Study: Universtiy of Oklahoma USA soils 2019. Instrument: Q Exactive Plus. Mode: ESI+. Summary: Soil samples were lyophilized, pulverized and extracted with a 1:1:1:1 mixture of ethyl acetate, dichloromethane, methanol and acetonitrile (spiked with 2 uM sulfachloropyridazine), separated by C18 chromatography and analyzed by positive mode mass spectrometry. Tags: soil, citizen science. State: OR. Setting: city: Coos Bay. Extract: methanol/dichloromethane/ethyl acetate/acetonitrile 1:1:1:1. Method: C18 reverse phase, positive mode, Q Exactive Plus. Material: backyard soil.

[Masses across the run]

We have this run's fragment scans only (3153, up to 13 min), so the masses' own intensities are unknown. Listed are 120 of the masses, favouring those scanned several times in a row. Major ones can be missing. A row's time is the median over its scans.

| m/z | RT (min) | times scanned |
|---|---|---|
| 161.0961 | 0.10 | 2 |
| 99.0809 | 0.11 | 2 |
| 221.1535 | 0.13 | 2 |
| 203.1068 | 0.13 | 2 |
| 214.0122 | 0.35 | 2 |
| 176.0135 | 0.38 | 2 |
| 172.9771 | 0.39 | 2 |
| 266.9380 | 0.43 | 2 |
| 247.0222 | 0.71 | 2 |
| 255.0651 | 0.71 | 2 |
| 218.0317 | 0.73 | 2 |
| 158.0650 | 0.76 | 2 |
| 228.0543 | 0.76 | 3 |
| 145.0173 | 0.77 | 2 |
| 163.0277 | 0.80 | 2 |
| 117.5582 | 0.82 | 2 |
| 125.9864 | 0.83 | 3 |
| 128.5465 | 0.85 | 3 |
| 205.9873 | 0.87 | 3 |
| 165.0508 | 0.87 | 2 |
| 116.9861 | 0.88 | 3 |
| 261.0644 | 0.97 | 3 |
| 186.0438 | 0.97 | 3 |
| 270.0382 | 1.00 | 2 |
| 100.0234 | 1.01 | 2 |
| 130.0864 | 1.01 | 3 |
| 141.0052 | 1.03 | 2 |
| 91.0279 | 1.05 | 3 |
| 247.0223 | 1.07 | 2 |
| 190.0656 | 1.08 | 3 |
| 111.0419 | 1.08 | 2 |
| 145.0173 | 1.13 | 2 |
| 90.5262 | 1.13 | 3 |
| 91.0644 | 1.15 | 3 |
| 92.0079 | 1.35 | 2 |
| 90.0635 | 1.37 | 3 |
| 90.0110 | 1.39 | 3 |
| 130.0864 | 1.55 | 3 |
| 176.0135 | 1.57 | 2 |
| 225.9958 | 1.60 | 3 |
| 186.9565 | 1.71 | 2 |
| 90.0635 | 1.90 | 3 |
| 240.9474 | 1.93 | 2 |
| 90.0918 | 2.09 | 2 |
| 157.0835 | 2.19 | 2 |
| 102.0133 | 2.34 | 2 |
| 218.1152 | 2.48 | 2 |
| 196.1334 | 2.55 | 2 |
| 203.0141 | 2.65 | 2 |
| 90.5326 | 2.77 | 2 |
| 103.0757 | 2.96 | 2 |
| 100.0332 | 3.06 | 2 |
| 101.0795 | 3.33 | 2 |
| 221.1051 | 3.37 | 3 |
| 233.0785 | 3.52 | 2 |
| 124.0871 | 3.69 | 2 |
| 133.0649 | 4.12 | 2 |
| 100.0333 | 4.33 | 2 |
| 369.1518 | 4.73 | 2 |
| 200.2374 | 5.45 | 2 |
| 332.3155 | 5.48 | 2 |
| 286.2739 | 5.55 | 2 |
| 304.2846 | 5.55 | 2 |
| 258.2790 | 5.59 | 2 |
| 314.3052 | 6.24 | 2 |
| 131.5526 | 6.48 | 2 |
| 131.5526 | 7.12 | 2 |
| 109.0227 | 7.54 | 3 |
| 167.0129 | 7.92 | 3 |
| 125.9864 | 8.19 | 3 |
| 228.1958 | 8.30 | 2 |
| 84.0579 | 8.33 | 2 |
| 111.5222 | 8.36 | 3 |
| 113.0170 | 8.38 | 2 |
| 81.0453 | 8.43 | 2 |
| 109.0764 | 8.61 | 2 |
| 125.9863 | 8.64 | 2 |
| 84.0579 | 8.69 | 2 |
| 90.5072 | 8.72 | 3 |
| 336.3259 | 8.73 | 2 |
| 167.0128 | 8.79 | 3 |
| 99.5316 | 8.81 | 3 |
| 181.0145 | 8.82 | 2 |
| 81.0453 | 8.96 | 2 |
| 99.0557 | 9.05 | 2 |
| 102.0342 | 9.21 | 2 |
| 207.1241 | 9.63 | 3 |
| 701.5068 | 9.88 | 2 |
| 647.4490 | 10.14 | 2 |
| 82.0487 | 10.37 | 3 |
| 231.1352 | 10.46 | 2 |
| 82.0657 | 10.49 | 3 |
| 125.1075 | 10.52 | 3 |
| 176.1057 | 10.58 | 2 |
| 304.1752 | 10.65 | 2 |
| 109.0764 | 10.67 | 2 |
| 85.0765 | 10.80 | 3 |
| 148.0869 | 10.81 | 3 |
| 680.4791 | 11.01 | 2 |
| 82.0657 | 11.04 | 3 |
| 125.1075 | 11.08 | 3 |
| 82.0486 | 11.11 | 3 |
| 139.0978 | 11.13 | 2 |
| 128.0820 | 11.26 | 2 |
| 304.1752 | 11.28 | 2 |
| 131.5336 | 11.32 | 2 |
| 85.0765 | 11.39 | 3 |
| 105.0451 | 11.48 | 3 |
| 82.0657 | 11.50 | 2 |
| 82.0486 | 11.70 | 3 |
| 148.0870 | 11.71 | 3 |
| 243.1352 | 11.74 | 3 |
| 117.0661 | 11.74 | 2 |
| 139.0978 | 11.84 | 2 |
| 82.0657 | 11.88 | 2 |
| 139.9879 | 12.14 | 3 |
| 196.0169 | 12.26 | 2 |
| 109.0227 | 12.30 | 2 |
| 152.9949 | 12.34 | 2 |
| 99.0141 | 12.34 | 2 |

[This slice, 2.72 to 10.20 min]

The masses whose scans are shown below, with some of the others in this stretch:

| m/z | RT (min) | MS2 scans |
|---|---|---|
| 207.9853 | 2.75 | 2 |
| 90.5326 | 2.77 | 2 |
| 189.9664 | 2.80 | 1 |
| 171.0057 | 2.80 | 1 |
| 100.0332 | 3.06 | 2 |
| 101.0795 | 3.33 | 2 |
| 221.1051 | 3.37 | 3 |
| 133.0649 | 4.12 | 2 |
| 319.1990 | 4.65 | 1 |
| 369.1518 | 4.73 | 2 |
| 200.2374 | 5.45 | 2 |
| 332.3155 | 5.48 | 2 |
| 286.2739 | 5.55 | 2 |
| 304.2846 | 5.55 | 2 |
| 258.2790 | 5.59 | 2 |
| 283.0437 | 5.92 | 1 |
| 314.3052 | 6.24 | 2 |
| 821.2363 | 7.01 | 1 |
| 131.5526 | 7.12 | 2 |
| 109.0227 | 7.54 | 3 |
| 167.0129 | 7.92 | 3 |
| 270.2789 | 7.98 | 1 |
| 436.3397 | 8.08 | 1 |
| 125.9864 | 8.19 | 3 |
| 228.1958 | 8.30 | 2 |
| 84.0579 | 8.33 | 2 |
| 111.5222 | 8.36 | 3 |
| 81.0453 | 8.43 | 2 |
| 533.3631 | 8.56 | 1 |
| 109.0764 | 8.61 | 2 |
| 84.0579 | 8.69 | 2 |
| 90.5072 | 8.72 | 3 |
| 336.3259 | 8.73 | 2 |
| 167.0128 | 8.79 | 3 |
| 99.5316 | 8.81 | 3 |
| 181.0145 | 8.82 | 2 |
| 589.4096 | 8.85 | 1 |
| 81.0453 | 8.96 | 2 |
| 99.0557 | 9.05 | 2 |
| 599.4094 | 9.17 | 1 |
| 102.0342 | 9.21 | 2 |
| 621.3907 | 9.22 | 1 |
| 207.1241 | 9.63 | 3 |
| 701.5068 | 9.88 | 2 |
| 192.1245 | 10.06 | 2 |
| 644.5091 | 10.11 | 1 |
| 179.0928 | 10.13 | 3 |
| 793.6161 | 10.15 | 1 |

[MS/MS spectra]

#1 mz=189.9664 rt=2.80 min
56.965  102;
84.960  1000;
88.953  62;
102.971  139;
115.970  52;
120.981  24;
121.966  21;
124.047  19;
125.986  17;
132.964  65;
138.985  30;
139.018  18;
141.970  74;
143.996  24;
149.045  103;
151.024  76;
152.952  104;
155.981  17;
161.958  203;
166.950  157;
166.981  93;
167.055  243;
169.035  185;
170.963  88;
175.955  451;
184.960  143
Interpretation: Likely inorganic or metal-containing ion.

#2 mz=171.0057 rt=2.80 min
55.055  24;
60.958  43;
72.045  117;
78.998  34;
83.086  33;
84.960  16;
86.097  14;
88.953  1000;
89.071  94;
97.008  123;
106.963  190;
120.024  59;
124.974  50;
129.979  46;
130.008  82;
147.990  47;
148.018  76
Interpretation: No annotation.

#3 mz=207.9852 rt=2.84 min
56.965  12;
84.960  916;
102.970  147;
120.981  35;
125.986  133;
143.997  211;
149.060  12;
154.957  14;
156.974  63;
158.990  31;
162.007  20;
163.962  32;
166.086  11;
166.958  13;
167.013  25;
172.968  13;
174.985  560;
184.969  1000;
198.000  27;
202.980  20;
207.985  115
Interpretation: Likely inorganic or metal-containing ion.

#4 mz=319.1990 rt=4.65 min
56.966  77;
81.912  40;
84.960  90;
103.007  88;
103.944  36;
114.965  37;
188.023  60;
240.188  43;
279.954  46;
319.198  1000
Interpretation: Ion formula probably C16H28N2NaO3+. Another ion of the same compound would help confirm this.

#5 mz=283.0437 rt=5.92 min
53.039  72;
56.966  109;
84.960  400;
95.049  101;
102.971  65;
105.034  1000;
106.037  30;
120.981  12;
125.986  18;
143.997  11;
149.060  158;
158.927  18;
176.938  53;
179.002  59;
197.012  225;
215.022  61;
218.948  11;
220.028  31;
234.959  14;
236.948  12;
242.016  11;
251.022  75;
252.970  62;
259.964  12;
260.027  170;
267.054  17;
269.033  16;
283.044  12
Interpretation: Ion formula probably C11H8N4NaO4+.
Peak assignments: 53.039: C4H5+; 105.034: C7H5O+; 149.060: C7H7N3O+•; 283.044: precursor

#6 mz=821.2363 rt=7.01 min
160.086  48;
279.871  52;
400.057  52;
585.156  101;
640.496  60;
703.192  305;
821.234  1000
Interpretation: Ion C50H38NaO10+, likely [M+Na]+ of C50H38O10; structure open. This scan alone may not settle the call.
Possible structures for C50H38O10 [M+Na]+ (probability): O=C(Cc1ccccc1)Oc1c(OC(=O)Cc2ccccc2)c(-c2ccc(O)cc2)c(OC(=O)Cc2ccccc2)c(OC(=O)Cc2ccccc2)c1-c1ccc(O)cc1, p=0.28; other, p=0.72

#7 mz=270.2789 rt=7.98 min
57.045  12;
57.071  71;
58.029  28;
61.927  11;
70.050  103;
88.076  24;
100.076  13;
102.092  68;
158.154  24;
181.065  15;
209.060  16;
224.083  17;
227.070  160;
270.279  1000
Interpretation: Ion formula probably C17H36NO+.

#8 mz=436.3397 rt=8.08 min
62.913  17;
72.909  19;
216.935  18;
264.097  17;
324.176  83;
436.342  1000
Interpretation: The ion is C24H47NNaO4+. Another ion of the same compound would help confirm this.

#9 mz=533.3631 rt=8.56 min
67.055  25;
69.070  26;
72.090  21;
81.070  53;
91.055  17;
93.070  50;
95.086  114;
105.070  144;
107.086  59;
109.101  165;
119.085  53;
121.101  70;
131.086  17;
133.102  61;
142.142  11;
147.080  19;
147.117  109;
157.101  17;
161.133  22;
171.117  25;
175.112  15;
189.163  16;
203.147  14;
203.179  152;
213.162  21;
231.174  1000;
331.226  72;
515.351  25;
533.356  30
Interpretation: Formula candidates: C35H49O4+ 0.80. If C35H49O4+: assigned ions: 331.226 C21H31O3+, 231.174 C16H23O+, 203.179 C15H23+, 147.117 C11H15+, 133.102 C10H13+, 121.101 C9H13+, 119.085 C9H11+, 109.101 C8H13+, 107.086 C8H11+, 105.070 C8H9+, 95.086 C7H11+, 93.070 C7H9+, 81.070 C6H9+.

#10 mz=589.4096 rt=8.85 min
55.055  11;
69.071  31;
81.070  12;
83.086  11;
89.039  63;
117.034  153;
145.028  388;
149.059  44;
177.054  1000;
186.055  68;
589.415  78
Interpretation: Ion formula probably C35H57O7+.
Peak assignments: 89.039: C7H5+; 117.034: C8H5O+; 145.028: C9H5O2+; 149.059: C9H9O2+; 177.054: C10H9O3+; 589.415: precursor

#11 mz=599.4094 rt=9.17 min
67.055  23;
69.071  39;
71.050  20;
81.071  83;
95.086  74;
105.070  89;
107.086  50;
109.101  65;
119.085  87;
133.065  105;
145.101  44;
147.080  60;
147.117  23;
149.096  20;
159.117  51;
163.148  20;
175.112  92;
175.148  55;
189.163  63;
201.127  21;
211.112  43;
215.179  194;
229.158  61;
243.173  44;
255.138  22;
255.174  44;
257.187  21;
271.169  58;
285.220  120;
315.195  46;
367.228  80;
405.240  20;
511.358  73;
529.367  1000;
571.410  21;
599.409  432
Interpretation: Ion formula probably C40H55O4+.
Peak assignments: 81.071: C6H9+; 95.086: C7H11+; 105.070: C8H9+; 107.086: C8H11+; 109.101: C8H13+; 119.085: C9H11+; 133.065: C9H9O+; 145.101: C11H13+; 147.080: C10H11O+; 159.117: C12H15+; 175.112: C12H15O+; 175.148: C13H19+; 189.163: C14H21+; 211.112: C15H15O+; 215.179: C16H23+; 229.158: C16H21O+; 243.173: C17H23O+; 255.174: C18H23O+; 271.169: C18H23O2+; 285.220: C20H29O+; 315.195: C20H27O3+; 367.228: C24H31O3+; 511.358: C36H47O2+ (C4H8O2 lost); 529.367: C36H49O3+ (C4H6O lost); 599.409: precursor

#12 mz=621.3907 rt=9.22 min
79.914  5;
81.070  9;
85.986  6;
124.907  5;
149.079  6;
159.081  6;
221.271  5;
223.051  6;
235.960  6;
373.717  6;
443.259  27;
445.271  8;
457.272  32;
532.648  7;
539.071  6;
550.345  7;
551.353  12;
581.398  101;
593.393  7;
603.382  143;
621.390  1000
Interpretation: Ion formula probably C40H54NaO4+. Another ion of the same compound would help confirm this.
Peak assignments: 81.070: C6H9+; 159.081: C11H11O+; 445.271: C28H38NaO3+; 603.382: C40H52NaO3+ (H2O lost); 621.390: precursor

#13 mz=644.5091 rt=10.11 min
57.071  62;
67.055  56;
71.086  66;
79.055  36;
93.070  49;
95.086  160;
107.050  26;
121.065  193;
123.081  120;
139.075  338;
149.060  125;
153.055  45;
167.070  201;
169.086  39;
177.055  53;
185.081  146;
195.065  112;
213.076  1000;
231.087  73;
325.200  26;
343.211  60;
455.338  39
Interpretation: Ion C36H70NO8+, likely [M+NH4]+ of C36H66O8; structure open.
Peak assignments: 57.071: C4H9+; 67.055: C5H7+; 71.086: C5H11+; 93.070: C7H9+; 95.086: C7H11+; 121.065: C8H9O+; 123.081: C8H11O+; 139.075: C8H11O2+; 149.060: C9H9O2+; 153.055: C8H9O3+; 167.070: C9H11O3+; 177.055: C10H9O3+; 185.081: C9H13O4+; 195.065: C10H11O4+; 213.076: C10H13O5+; 231.087: C10H15O6+; 343.211: C18H31O6+

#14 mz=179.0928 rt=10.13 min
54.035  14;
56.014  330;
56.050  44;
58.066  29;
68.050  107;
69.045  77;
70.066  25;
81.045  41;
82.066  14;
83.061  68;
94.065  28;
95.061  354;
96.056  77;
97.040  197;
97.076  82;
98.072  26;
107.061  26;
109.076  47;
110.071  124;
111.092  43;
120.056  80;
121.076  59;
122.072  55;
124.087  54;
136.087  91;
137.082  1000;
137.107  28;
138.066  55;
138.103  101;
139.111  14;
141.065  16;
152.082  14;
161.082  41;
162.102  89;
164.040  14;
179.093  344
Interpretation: The ion is C8H11N4O+.
Peak assignments: 56.014: C2H2NO+; 56.050: C3H6N+; 68.050: C4H6N+; 69.045: C3H5N2+; 81.045: C4H5N2+ (C4H6N2O lost); 83.061: C4H7N2+ (C4H4N2O lost); 95.061: C5H7N2+ (C3H4N2O lost); 96.056: C4H6N3+ (C4H5NO lost); 97.040: C4H5N2O+ (C4H6N2 lost); 97.076: C5H9N2+ (C3H2N2O lost); 109.076: C6H9N2+ (C2H2N2O lost); 110.071: C5H8N3+ (C3H3NO lost); 111.092: C6H11N2+ (C2N2O lost); 120.056: C6H6N3+ (C2H5NO lost); 121.076: C7H9N2+ (CH2N2O lost); 122.072: C6H8N3+ (C2H3NO lost); 124.087: C6H10N3+ (C2HNO lost); 136.087: C7H10N3+ (HNCO lost); 137.082: C6H9N4+ (C2H2O lost); 138.066: C6H8N3O+ (C2H3N lost); 161.082: C8H9N4+ (H2O lost); 179.093: precursor

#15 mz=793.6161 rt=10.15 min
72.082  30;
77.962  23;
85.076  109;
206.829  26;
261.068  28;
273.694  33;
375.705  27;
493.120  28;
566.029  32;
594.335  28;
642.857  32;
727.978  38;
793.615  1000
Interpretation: By mass alone: 85.076 C4H9N2+, 72.082 C4H10N+.

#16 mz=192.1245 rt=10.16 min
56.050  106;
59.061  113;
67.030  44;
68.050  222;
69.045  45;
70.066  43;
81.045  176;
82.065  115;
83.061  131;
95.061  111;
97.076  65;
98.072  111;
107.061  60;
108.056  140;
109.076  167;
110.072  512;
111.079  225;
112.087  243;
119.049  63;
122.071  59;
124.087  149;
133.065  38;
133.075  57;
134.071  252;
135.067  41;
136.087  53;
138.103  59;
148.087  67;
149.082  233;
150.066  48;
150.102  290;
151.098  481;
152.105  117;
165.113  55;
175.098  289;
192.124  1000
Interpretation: The ion is C9H14N5+.
Peak assignments: 56.050: C3H6N+; 59.061: C2H7N2+; 67.030: C3H3N2+; 68.050: C4H6N+; 69.045: C3H5N2+; 70.066: C4H8N+; 81.045: C4H5N2+; 82.065: C5H8N+; 83.061: C4H7N2+; 95.061: C5H7N2+ (C4H7N3 lost); 97.076: C5H9N2+ (C4H5N3 lost); 98.072: C4H8N3+ (C5H6N2 lost); 107.061: C6H7N2+ (C3H7N3 lost); 108.056: C5H6N3+ (C4H8N2 lost); 109.076: C6H9N2+ (C3H5N3 lost); 110.072: C5H8N3+ (C4H6N2 lost); 112.087: C5H10N3+ (C4H4N2 lost); 122.071: C6H8N3+ (C3H6N2 lost); 124.087: C6H10N3+ (C3H4N2 lost); 133.075: C8H9N2+ (CH5N3 lost); 134.071: C7H8N3+ (C2H6N2 lost); 135.067: C6H7N4+ (C3H7N lost); 136.087: C7H10N3+ (C2H4N2 lost); 138.103: C7H12N3+ (C2H2N2 lost); 148.087: C8H10N3+ (CH4N2 lost); 149.082: C7H9N4+ (C2H5N lost); 150.102: C8H12N3+ (CH2N2 lost); 151.098: C7H11N4+ (C2H3N lost); 152.105: C7H12N4+•; 165.113: C8H13N4+ (HCN lost); 175.098: C9H11N4+ (NH3 lost); 192.124: precursor

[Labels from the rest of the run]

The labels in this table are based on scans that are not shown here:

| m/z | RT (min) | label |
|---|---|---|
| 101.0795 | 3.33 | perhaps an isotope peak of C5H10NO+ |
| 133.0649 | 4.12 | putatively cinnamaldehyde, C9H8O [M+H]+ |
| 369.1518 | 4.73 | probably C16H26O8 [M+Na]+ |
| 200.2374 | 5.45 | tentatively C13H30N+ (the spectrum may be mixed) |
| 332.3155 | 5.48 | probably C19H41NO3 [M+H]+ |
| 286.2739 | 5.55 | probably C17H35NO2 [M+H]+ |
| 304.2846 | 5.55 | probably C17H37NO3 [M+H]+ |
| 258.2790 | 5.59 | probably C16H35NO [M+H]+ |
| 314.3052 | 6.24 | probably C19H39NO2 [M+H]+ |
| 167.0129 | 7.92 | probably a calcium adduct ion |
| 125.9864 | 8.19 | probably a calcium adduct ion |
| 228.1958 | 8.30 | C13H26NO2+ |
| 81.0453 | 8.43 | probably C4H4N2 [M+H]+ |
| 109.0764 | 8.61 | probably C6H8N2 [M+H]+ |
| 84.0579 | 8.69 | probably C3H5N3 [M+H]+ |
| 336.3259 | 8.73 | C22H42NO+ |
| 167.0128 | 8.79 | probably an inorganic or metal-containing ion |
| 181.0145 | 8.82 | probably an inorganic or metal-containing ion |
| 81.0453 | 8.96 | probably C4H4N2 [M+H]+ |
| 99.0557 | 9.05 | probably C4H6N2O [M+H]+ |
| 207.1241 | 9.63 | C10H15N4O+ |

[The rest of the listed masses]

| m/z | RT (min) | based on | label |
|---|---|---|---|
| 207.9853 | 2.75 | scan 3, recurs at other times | probably an inorganic or metal-containing ion (perhaps background, or a peak's tail) |
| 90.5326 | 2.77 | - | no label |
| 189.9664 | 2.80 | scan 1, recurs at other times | probably an inorganic or metal-containing ion (perhaps background, or a peak's tail) |
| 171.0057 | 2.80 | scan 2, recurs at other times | no label (perhaps background, or a peak's tail) |
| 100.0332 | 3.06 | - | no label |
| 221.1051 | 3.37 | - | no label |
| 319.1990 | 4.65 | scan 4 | tentatively C16H28N2NaO3+ |
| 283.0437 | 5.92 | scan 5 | tentatively C11H8N4NaO4+ |
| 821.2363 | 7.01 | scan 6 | probably C50H38O10 [M+Na]+ |
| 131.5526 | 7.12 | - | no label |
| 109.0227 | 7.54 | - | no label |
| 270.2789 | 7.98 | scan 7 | tentatively C17H36NO+ |
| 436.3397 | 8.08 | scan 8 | probably C24H47NNaO4+ |
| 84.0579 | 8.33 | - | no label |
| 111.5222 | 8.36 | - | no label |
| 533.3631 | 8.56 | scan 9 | no label |
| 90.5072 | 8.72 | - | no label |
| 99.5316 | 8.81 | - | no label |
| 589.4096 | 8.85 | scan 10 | tentatively C35H57O7+ |
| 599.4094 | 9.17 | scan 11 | tentatively C40H55O4+ |
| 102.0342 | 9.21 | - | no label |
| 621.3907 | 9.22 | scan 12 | tentatively C40H54NaO4+ |
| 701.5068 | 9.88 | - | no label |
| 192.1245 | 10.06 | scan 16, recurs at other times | C9H14N5+ (perhaps background, or a peak's tail) |
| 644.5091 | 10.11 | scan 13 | probably C36H66O8 [M+NH4]+ |
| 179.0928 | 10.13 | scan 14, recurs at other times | C8H11N4O+ (perhaps background, or a peak's tail) |
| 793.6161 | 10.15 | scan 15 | no label |